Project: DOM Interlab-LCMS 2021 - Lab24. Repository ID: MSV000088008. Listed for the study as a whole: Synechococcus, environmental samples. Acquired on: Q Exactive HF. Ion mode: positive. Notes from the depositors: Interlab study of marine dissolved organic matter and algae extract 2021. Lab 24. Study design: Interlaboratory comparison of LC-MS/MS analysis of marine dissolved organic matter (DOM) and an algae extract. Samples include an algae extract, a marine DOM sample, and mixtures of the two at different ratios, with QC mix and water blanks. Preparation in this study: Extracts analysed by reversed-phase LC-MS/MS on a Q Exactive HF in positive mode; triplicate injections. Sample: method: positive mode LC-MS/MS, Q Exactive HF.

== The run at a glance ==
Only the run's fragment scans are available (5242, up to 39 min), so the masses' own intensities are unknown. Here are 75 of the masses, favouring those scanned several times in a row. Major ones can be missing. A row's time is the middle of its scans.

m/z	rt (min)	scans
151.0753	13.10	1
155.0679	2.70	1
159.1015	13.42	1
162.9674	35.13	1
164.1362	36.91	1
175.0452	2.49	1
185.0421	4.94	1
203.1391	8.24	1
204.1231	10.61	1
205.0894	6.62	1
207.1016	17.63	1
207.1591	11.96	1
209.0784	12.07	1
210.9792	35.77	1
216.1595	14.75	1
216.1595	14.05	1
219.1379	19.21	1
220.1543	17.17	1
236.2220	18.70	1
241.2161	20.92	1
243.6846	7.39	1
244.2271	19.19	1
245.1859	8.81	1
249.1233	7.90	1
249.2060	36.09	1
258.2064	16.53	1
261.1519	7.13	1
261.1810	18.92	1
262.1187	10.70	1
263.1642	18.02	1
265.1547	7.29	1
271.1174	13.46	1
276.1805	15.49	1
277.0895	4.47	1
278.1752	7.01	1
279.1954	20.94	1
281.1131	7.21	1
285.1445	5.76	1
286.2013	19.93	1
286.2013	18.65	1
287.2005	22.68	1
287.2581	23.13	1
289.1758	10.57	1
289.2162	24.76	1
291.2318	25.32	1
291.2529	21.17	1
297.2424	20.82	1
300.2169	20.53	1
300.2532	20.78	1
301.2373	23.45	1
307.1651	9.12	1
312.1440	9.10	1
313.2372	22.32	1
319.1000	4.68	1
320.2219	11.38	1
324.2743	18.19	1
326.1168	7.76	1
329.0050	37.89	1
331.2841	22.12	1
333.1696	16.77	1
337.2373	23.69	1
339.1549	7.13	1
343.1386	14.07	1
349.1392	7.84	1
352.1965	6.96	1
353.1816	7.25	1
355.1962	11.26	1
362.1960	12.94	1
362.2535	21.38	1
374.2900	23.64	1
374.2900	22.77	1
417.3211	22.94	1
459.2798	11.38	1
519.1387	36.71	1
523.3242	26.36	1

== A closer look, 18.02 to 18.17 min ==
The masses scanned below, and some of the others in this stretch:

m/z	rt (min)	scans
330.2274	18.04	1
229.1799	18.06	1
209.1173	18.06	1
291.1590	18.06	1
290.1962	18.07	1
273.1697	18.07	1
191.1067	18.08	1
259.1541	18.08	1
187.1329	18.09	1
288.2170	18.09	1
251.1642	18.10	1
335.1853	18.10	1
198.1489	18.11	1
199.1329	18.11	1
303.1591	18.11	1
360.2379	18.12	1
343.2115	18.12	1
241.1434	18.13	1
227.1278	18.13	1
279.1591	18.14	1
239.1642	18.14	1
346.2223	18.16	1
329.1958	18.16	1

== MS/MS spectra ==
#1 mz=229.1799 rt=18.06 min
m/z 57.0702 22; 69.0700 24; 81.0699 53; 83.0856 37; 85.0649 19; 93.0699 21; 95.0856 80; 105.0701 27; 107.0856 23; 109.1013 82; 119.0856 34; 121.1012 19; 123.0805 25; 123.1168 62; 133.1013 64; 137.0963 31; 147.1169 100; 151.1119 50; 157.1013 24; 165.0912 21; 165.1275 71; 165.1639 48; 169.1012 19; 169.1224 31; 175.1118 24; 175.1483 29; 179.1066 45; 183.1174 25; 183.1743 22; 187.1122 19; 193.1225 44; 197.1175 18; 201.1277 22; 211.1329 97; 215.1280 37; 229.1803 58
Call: C13H25O3+; most likely C13H24O3 as [M+H]+. No structure assigned. (p = 0.89).
Annotated peaks:
- 229.1803 precursor
- 183.1743 C12H23O+ (loss of CH2O2)
- 175.1483 C13H19+ (loss of 3 H2O)
- 169.1224 C10H17O2+ (loss of C3H8O)
- 165.1639 C12H21+ (loss of CH2O2 + H2O)
- 165.1275 C11H17O+
- 151.1119 C10H15O+
- 147.1169 C11H15+
- 133.1013 C10H13+
- 123.1168 C9H15+
- 123.0805 C8H11O+
- 121.1012 C9H13+
- 119.0856 C9H11+
- 109.1013 C8H13+
- 107.0856 C8H11+
- 105.0701 C8H9+
- 95.0856 C7H11+
- 93.0699 C7H9+
- 85.0649 C5H9O+
- 83.0856 C6H11+
- 81.0699 C6H9+
- 69.0700 C5H9+
- 57.0702 C4H9+

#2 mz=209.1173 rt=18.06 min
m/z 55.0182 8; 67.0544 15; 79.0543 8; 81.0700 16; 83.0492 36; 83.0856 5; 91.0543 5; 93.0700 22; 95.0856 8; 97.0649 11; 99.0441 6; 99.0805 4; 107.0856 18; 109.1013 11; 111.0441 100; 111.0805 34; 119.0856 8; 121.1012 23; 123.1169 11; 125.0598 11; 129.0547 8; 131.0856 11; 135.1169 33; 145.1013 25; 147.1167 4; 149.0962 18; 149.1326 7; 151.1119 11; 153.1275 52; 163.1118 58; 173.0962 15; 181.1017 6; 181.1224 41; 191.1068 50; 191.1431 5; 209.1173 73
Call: Composition C12H17O3+; not identified further. (p = 1.00).
Annotated peaks:
- 209.1173 precursor
- 191.1068 C12H15O2+ (loss of H2O)
- 181.1224 C11H17O2+ (loss of CO)
- 173.0962 C12H13O+ (loss of 2 H2O)
- 163.1118 C11H15O+ (loss of CH2O2)
- 153.1275 C10H17O+ (loss of C2O2)
- 151.1119 C10H15O+ (loss of C2H2O2)
- 149.0962 C10H13O+ (loss of C2H4O2)
- 147.1167 C11H15+ (loss of CH2O3)
- 145.1013 C11H13+ (loss of CH2O2 + H2O)
- 135.1169 C10H15+ (loss of C2H2O3)
- 131.0856 C10H11+ (loss of C2H6O3)
- 129.0547 C6H9O3+ (loss of C6H8)
- 125.0598 C7H9O2+ (loss of C5H8O)
- 123.1169 C9H15+ (loss of C3H2O3)
- 121.1012 C9H13+ (loss of C3H4O3)
- 119.0856 C9H11+ (loss of C3H6O3)
- 111.0805 C7H11O+ (loss of C5H6O2)
- 111.0441 C6H7O2+ (loss of C6H10O)
- 109.1013 C8H13+
- 107.0856 C8H11+
- 99.0805 C6H11O+
- 99.0441 C5H7O2+
- 97.0649 C6H9O+
- 95.0856 C7H11+
- 93.0700 C7H9+
- 91.0543 C7H7+
- 83.0856 C6H11+
- 83.0492 C5H7O+
- 81.0700 C6H9+
- 79.0543 C6H7+
- 67.0544 C5H7+
- 55.0182 C3H3O+

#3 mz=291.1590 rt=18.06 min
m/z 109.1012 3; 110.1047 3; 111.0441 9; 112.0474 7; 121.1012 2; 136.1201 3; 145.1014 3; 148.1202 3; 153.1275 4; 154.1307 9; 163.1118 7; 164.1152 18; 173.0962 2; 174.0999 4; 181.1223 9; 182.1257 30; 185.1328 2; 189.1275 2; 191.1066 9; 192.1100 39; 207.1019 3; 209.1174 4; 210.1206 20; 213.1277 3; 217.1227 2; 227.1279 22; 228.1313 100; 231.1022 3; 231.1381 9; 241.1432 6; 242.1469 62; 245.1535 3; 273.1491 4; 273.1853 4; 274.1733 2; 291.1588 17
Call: Ion formula probably C17H23O4+. This ion alone may not settle the call. Some main peaks are unassigned, so the spectrum may be mixed.

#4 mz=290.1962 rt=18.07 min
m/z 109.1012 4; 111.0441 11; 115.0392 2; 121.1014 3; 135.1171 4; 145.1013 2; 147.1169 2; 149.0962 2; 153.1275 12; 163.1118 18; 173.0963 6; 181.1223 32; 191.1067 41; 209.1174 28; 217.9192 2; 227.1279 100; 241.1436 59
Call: C14H28NO5+; most likely C14H24O5 as [M+NH4]+. No structure assigned. (p = 1.00).
Annotated peaks:
- 241.1436 C13H21O4+
- 227.1279 C12H19O4+
- 209.1174 C12H17O3+
- 191.1067 C12H15O2+
- 181.1223 C11H17O2+
- 173.0963 C12H13O+
- 163.1118 C11H15O+
- 153.1275 C10H17O+
- 111.0441 C6H7O2+
- 109.1012 C8H13+

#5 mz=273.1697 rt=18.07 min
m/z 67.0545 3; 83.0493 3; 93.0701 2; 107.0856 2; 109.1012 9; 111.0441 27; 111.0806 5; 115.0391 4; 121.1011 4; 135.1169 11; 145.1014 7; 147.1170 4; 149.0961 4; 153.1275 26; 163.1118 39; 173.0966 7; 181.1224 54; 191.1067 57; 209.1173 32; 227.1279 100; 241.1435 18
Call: C14H25O5+; most likely C14H24O5 as [M+H]+. No structure assigned. (p = 1.00).
Annotated peaks:
- 241.1435 C13H21O4+ (loss of CH4O)
- 227.1279 C12H19O4+ (loss of C2H6O)
- 209.1173 C12H17O3+
- 191.1067 C12H15O2+
- 181.1224 C11H17O2+ (loss of C3H8O3)
- 173.0966 C12H13O+
- 163.1118 C11H15O+
- 153.1275 C10H17O+
- 147.1170 C11H15+
- 145.1014 C11H13+
- 135.1169 C10H15+
- 121.1011 C9H13+
- 111.0806 C7H11O+
- 111.0441 C6H7O2+
- 109.1012 C8H13+

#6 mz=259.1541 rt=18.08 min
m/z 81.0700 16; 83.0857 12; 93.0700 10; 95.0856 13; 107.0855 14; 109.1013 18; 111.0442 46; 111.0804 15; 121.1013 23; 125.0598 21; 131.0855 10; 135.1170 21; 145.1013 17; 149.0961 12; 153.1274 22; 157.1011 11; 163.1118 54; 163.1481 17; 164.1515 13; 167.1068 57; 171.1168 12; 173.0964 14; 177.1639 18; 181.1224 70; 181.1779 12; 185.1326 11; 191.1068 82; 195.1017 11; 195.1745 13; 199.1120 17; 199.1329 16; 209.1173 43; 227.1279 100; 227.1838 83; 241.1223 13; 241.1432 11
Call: C13H23O5+; most likely C13H22O5 as [M+H]+. No structure assigned. (p = 0.99).
Annotated peaks:
- 241.1432 C13H21O4+ (loss of H2O)
- 227.1279 C12H19O4+ (loss of CH4O)
- 209.1173 C12H17O3+
- 199.1329 C11H19O3+ (loss of C2H4O2)
- 195.1017 C11H15O3+
- 191.1068 C12H15O2+
- 181.1224 C11H17O2+ (loss of C2H6O3)
- 173.0964 C12H13O+
- 167.1068 C10H15O2+ (loss of C3H8O3)
- 163.1481 C12H19+ (loss of CH4O5)
- 163.1118 C11H15O+
- 157.1011 C12H13+
- 153.1274 C10H17O+
- 149.0961 C10H13O+
- 145.1013 C11H13+
- 135.1170 C10H15+
- 131.0855 C10H11+
- 125.0598 C7H9O2+
- 121.1013 C9H13+
- 111.0804 C7H11O+
- 111.0442 C6H7O2+
- 109.1013 C8H13+
- 107.0855 C8H11+
- 95.0856 C7H11+
- 93.0700 C7H9+
- 83.0857 C6H11+
- 81.0700 C6H9+

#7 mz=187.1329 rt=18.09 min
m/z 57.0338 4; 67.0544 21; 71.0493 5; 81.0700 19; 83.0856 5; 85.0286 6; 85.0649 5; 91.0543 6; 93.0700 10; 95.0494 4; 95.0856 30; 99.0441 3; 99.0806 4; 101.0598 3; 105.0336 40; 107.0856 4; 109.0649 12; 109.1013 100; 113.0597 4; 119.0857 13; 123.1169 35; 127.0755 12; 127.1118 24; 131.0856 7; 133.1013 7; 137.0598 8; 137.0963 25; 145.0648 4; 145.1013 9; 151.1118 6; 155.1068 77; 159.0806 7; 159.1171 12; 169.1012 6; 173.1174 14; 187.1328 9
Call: C10H19O3+; most likely C10H18O3 as [M+H]+. No structure assigned. (p = 0.97).
Annotated peaks:
- 187.1328 precursor
- 173.1174 C9H17O3+ (loss of CH2)
- 155.1068 C9H15O2+ (loss of CH4O)
- 151.1118 C10H15O+ (loss of 2 H2O)
- 137.0963 C9H13O+
- 133.1013 C10H13+ (loss of 3 H2O)
- 127.1118 C8H15O+ (loss of C2H4O2)
- 127.0755 C7H11O2+ (loss of C3H8O)
- 123.1169 C9H15+ (loss of CH2O2 + H2O)
- 119.0857 C9H11+
- 113.0597 C6H9O2+ (loss of C4H10O)
- 109.1013 C8H13+ (loss of C2H6O3)
- 109.0649 C7H9O+
- 107.0856 C8H11+
- 99.0806 C6H11O+ (loss of C4H8O2)
- 95.0856 C7H11+ (loss of C3H8O3)
- 95.0494 C6H7O+
- 93.0700 C7H9+
- 91.0543 C7H7+
- 85.0649 C5H9O+
- 85.0286 C4H5O2+
- 83.0856 C6H11+
- 81.0700 C6H9+
- 71.0493 C4H7O+
- 67.0544 C5H7+

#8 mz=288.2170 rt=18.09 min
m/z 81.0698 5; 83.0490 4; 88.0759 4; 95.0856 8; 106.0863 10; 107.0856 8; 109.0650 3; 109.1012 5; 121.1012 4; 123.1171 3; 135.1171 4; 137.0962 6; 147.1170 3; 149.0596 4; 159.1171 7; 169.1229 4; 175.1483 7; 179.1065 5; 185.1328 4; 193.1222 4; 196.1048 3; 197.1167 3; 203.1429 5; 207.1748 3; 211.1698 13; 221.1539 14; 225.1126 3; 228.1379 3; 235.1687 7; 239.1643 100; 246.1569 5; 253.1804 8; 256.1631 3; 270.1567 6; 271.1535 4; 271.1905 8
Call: Composition C15H30NO4+; not identified further. (p = 1.00).
Annotated peaks:
- 271.1905 C15H27O4+ (loss of NH3)
- 253.1804 C15H25O3+ (loss of H2O + NH3)
- 239.1643 C14H23O3+
- 235.1687 C15H23O2+ (loss of 2 H2O + NH3)
- 221.1539 C14H21O2+
- 211.1698 C13H23O2+ (loss of C2H7NO2)
- 203.1429 C14H19O+
- 185.1328 C14H17+
- 175.1483 C13H19+
- 159.1171 C12H15+
- 137.0962 C9H13O+
- 135.1171 C10H15+
- 121.1012 C9H13+
- 109.1012 C8H13+
- 107.0856 C8H11+
- 95.0856 C7H11+
- 83.0490 C5H7O+
- 81.0698 C6H9+

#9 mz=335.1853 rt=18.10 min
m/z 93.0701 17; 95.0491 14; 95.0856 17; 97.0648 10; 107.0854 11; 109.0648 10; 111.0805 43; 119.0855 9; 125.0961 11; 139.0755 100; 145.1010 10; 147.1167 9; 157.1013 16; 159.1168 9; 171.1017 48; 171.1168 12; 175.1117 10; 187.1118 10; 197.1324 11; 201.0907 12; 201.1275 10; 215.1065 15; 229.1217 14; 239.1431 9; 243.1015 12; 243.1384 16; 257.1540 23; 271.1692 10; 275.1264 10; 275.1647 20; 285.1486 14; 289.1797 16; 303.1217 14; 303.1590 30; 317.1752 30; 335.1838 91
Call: Composition C19H27O5+; not identified further. (p = 0.99).
Annotated peaks:
- 335.1838 precursor
- 317.1752 C19H25O4+ (loss of H2O)
- 303.1590 C18H23O4+ (loss of CH4O)
- 289.1797 C18H25O3+ (loss of CH2O2)
- 285.1486 C18H21O3+
- 275.1647 C17H23O3+ (loss of C2H4O2)
- 271.1692 C18H23O2+ (loss of CH2O2 + H2O)
- 257.1540 C17H21O2+ (loss of C2H6O3)
- 243.1384 C16H19O2+ (loss of C3H8O3)
- 239.1431 C17H19O+
- 229.1217 C15H17O2+
- 215.1065 C14H15O2+
- 201.1275 C14H17O+
- 201.0907 C13H13O2+
- 197.1324 C15H17+
- 187.1118 C13H15O+
- 175.1117 C12H15O+
- 171.1168 C13H15+
- 171.1017 C9H15O3+
- 159.1168 C12H15+
- 157.1013 C12H13+
- 147.1167 C11H15+
- 145.1010 C11H13+
- 139.0755 C8H11O2+
- 125.0961 C8H13O+
- 119.0855 C9H11+
- 111.0805 C7H11O+
- 109.0648 C7H9O+
- 107.0854 C8H11+
- 97.0648 C6H9O+
- 95.0856 C7H11+
- 95.0491 C6H7O+
- 93.0701 C7H9+

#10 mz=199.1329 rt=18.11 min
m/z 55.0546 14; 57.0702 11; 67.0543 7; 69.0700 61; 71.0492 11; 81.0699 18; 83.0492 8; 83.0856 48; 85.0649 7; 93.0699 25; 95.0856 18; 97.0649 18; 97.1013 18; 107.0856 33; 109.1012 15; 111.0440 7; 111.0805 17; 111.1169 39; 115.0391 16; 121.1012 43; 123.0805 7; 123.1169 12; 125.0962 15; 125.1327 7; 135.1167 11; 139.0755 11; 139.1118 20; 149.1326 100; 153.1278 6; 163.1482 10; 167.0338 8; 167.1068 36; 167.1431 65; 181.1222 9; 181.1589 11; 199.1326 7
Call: Composition C11H19O3+; not identified further. (p = 0.99).
Annotated peaks:
- 199.1326 precursor
- 181.1222 C11H17O2+ (loss of H2O)
- 167.1068 C10H15O2+ (loss of CH4O)
- 153.1278 C10H17O+ (loss of CH2O2)
- 139.1118 C9H15O+ (loss of C2H4O2)
- 139.0755 C8H11O2+ (loss of C3H8O)
- 135.1167 C10H15+ (loss of CH2O2 + H2O)
- 125.1327 C9H17+ (loss of C2H2O3)
- 125.0962 C8H13O+ (loss of C3H6O2)
- 123.1169 C9H15+ (loss of C2H4O3)
- 123.0805 C8H11O+ (loss of C3H8O2)
- 121.1012 C9H13+ (loss of C2H6O3)
- 115.0391 C5H7O3+ (loss of C6H12)
- 111.1169 C8H15+ (loss of C3H4O3)
- 111.0805 C7H11O+ (loss of C4H8O2)
- 111.0440 C6H7O2+ (loss of C5H12O)
- 109.1012 C8H13+ (loss of C3H6O3)
- 107.0856 C8H11+ (loss of C3H8O3)
- 97.1013 C7H13+
- 97.0649 C6H9O+
- 95.0856 C7H11+
- 93.0699 C7H9+
- 85.0649 C5H9O+
- 83.0856 C6H11+
- 83.0492 C5H7O+
- 81.0699 C6H9+
- 71.0492 C4H7O+
- 69.0700 C5H9+
- 67.0543 C5H7+
- 57.0702 C4H9+
- 55.0546 C4H7+

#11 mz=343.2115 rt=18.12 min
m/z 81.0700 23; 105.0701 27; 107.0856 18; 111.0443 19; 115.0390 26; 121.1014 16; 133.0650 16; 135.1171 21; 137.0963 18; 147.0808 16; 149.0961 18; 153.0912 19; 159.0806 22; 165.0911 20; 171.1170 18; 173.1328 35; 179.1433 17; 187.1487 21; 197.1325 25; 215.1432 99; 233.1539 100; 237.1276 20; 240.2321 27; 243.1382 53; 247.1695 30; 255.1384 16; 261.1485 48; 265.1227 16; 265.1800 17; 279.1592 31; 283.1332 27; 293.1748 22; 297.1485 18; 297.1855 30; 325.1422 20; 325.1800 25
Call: C18H31O6+; most likely C18H30O6 as [M+H]+. No structure assigned. (p = 0.89).
Annotated peaks:
- 293.1748 C17H25O4+
- 279.1592 C16H23O4+
- 265.1800 C16H25O3+ (loss of C2H6O3)
- 261.1485 C16H21O3+
- 255.1384 C17H19O2+
- 247.1695 C16H23O2+
- 243.1382 C16H19O2+
- 233.1539 C15H21O2+
- 215.1432 C15H19O+
- 197.1325 C15H17+
- 187.1487 C14H19+
- 179.1433 C12H19O+
- 173.1328 C13H17+
- 171.1170 C13H15+
- 165.0911 C10H13O2+
- 159.0806 C11H11O+
- 153.0912 C9H13O2+
- 149.0961 C10H13O+
- 147.0808 C10H11O+
- 137.0963 C9H13O+
- 135.1171 C10H15+
- 133.0650 C9H9O+
- 121.1014 C9H13+
- 115.0390 C5H7O3+
- 111.0443 C6H7O2+
- 107.0856 C8H11+
- 105.0701 C8H9+
- 81.0700 C6H9+

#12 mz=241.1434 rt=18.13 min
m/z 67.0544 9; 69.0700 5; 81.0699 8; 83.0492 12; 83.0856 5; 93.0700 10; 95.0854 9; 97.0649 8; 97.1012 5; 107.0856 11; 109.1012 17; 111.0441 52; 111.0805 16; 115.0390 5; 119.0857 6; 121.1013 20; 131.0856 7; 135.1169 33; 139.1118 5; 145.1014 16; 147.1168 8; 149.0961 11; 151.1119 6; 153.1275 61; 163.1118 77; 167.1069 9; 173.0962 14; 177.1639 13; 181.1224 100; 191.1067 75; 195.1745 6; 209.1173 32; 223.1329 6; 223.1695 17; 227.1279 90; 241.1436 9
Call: Composition C13H21O4+; not identified further. (p = 0.99).
Annotated peaks:
- 241.1436 precursor
- 227.1279 C12H19O4+ (loss of CH2)
- 223.1329 C13H19O3+ (loss of H2O)
- 209.1173 C12H17O3+ (loss of CH4O)
- 191.1067 C12H15O2+
- 181.1224 C11H17O2+ (loss of C2H4O2)
- 173.0962 C12H13O+
- 167.1069 C10H15O2+ (loss of C3H6O2)
- 163.1118 C11H15O+ (loss of C2H6O3)
- 153.1275 C10H17O+ (loss of C3H4O3)
- 151.1119 C10H15O+ (loss of C3H6O3)
- 149.0961 C10H13O+ (loss of C3H8O3)
- 147.1168 C11H15+ (loss of C2H6O4)
- 145.1014 C11H13+
- 139.1118 C9H15O+
- 135.1169 C10H15+
- 131.0856 C10H11+
- 121.1013 C9H13+
- 119.0857 C9H11+
- 115.0390 C5H7O3+
- 111.0805 C7H11O+
- 111.0441 C6H7O2+
- 109.1012 C8H13+
- 107.0856 C8H11+
- 97.1012 C7H13+
- 97.0649 C6H9O+
- 95.0854 C7H11+
- 93.0700 C7H9+
- 83.0856 C6H11+
- 83.0492 C5H7O+
- 81.0699 C6H9+
- 69.0700 C5H9+
- 67.0544 C5H7+

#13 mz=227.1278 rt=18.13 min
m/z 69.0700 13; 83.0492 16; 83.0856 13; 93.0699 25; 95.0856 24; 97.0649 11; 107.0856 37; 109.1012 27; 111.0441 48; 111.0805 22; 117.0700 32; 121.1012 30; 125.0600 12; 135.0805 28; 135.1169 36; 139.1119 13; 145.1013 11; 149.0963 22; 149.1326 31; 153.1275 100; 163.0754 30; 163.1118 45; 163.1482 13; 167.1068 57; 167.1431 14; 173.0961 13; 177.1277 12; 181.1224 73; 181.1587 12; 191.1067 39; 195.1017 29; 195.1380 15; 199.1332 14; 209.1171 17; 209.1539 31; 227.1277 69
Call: Composition C12H19O4+; not identified further. (p = 1.00).
Annotated peaks:
- 227.1277 precursor
- 209.1171 C12H17O3+ (loss of H2O)
- 199.1332 C11H19O3+ (loss of CO)
- 195.1017 C11H15O3+ (loss of CH4O)
- 191.1067 C12H15O2+ (loss of 2 H2O)
- 181.1224 C11H17O2+ (loss of CH2O2)
- 173.0961 C12H13O+ (loss of 3 H2O)
- 167.1068 C10H15O2+ (loss of C2H4O2)
- 163.1118 C11H15O+ (loss of CH2O2 + H2O)
- 163.0754 C10H11O2+
- 153.1275 C10H17O+ (loss of C2H2O3)
- 149.1326 C11H17+ (loss of CH2O4)
- 149.0963 C10H13O+ (loss of C2H6O3)
- 145.1013 C11H13+
- 139.1119 C9H15O+ (loss of C3H4O3)
- 135.1169 C10H15+ (loss of C2H4O4)
- 135.0805 C9H11O+ (loss of C3H8O3)
- 125.0600 C7H9O2+
- 121.1012 C9H13+
- 117.0700 C9H9+
- 111.0805 C7H11O+
- 111.0441 C6H7O2+
- 109.1012 C8H13+
- 107.0856 C8H11+
- 97.0649 C6H9O+
- 95.0856 C7H11+
- 93.0699 C7H9+
- 83.0856 C6H11+
- 83.0492 C5H7O+
- 69.0700 C5H9+

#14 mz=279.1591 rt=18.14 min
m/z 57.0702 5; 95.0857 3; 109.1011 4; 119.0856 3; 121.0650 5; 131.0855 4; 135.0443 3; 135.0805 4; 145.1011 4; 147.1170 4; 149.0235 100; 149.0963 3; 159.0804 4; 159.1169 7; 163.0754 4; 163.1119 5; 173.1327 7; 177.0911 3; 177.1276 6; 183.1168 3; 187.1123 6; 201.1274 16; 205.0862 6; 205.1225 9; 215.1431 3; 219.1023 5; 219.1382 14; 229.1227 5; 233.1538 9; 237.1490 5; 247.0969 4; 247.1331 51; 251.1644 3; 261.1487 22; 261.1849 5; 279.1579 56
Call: Composition C16H23O4+; not identified further. (p = 1.00).
Annotated peaks:
- 279.1579 precursor
- 261.1487 C16H21O3+ (loss of H2O)
- 247.1331 C15H19O3+ (loss of CH4O)
- 237.1490 C14H21O3+ (loss of C2H2O)
- 233.1538 C15H21O2+ (loss of CH2O2)
- 229.1227 C15H17O2+
- 219.1382 C14H19O2+ (loss of C2H4O2)
- 219.1023 C13H15O3+ (loss of C3H8O)
- 205.1225 C13H17O2+ (loss of C3H6O2)
- 205.0862 C12H13O3+ (loss of C4H10O)
- 201.1274 C14H17O+ (loss of C2H6O3)
- 187.1123 C13H15O+ (loss of C3H8O3)
- 177.1276 C12H17O+
- 173.1327 C13H17+
- 163.1119 C11H15O+
- 159.1169 C12H15+
- 149.0235 C8H5O3+
- 131.0855 C10H11+
- 121.0650 C8H9O+
- 57.0702 C4H9+

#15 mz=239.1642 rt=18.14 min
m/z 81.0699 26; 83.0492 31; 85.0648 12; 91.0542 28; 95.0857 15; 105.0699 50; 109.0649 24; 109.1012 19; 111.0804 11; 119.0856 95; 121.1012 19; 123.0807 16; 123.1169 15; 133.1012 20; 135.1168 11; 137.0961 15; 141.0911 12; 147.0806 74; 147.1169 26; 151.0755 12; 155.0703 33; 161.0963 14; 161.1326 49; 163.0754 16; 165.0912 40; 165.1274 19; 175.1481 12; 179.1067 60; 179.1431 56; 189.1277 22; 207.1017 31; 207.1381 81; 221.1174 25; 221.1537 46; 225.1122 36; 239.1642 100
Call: Composition C14H23O3+; not identified further. (p = 0.99).
Annotated peaks:
- 239.1642 precursor
- 221.1537 C14H21O2+ (loss of H2O)
- 207.1381 C13H19O2+ (loss of CH4O)
- 189.1277 C13H17O+
- 179.1431 C12H19O+ (loss of C2H4O2)
- 179.1067 C11H15O2+ (loss of C3H8O)
- 175.1481 C13H19+ (loss of CH2O2 + H2O)
- 165.1274 C11H17O+ (loss of C3H6O2)
- 165.0912 C10H13O2+ (loss of C4H10O)
- 161.1326 C12H17+ (loss of C2H6O3)
- 161.0963 C11H13O+
- 155.0703 C8H11O3+ (loss of C6H12)
- 151.0755 C9H11O2+ (loss of C5H12O)
- 147.1169 C11H15+ (loss of C3H8O3)
- 141.0911 C8H13O2+ (loss of C6H10O)
- 137.0961 C9H13O+
- 135.1168 C10H15+
- 133.1012 C10H13+
- 123.1169 C9H15+
- 123.0807 C8H11O+
- 121.1012 C9H13+
- 119.0856 C9H11+
- 111.0804 C7H11O+
- 109.1012 C8H13+
- 109.0649 C7H9O+
- 105.0699 C8H9+
- 95.0857 C7H11+
- 91.0542 C7H7+
- 85.0648 C5H9O+
- 83.0492 C5H7O+
- 81.0699 C6H9+

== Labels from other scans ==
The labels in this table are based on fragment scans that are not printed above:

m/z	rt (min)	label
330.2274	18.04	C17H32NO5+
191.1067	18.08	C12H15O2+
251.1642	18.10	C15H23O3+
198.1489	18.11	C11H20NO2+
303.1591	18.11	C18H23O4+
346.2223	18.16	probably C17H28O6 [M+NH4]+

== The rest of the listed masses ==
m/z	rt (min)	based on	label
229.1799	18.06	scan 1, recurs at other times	probably C13H24O3 [M+H]+ (perhaps background, or a peak's tail)
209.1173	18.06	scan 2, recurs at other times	C12H17O3+ (perhaps background, or a peak's tail)
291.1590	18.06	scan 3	tentatively C17H23O4+ (the spectrum may be mixed)
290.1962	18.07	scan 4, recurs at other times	probably C14H24O5 [M+NH4]+ (perhaps background, or a peak's tail)
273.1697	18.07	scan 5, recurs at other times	probably C14H24O5 [M+H]+ (perhaps background, or a peak's tail)
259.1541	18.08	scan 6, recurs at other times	probably C13H22O5 [M+H]+ (perhaps background, or a peak's tail)
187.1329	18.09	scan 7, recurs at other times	probably C10H18O3 [M+H]+ (perhaps background, or a peak's tail)
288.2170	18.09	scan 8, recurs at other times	C15H30NO4+ (perhaps background, or a peak's tail)
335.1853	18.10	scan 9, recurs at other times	C19H27O5+ (perhaps background, or a peak's tail)
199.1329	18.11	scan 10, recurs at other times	C11H19O3+ (perhaps background, or a peak's tail)
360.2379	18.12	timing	probably [M+NH4]+ of the molecule that gives 343.2115 (C18H30O6)
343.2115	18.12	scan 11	probably C18H30O6 [M+H]+
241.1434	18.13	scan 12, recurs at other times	C13H21O4+ (perhaps background, or a peak's tail)
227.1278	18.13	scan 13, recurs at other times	C12H19O4+ (perhaps background, or a peak's tail)
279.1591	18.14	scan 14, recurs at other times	C16H23O4+ (perhaps background, or a peak's tail)
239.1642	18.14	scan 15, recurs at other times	C14H23O3+ (perhaps background, or a peak's tail)
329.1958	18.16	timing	probably [M+H]+ of the molecule that gives 346.2223 (C17H28O6)

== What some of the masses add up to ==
- At 18.12 min, 2 masses probably come from one molecule, C18H30O6: 343.2115 [M+H]+ and 360.2379 [M+NH4]+.
- At 18.16 min, 2 masses probably come from one molecule, C17H28O6: 346.2223 [M+NH4]+ and 329.1958 [M+H]+.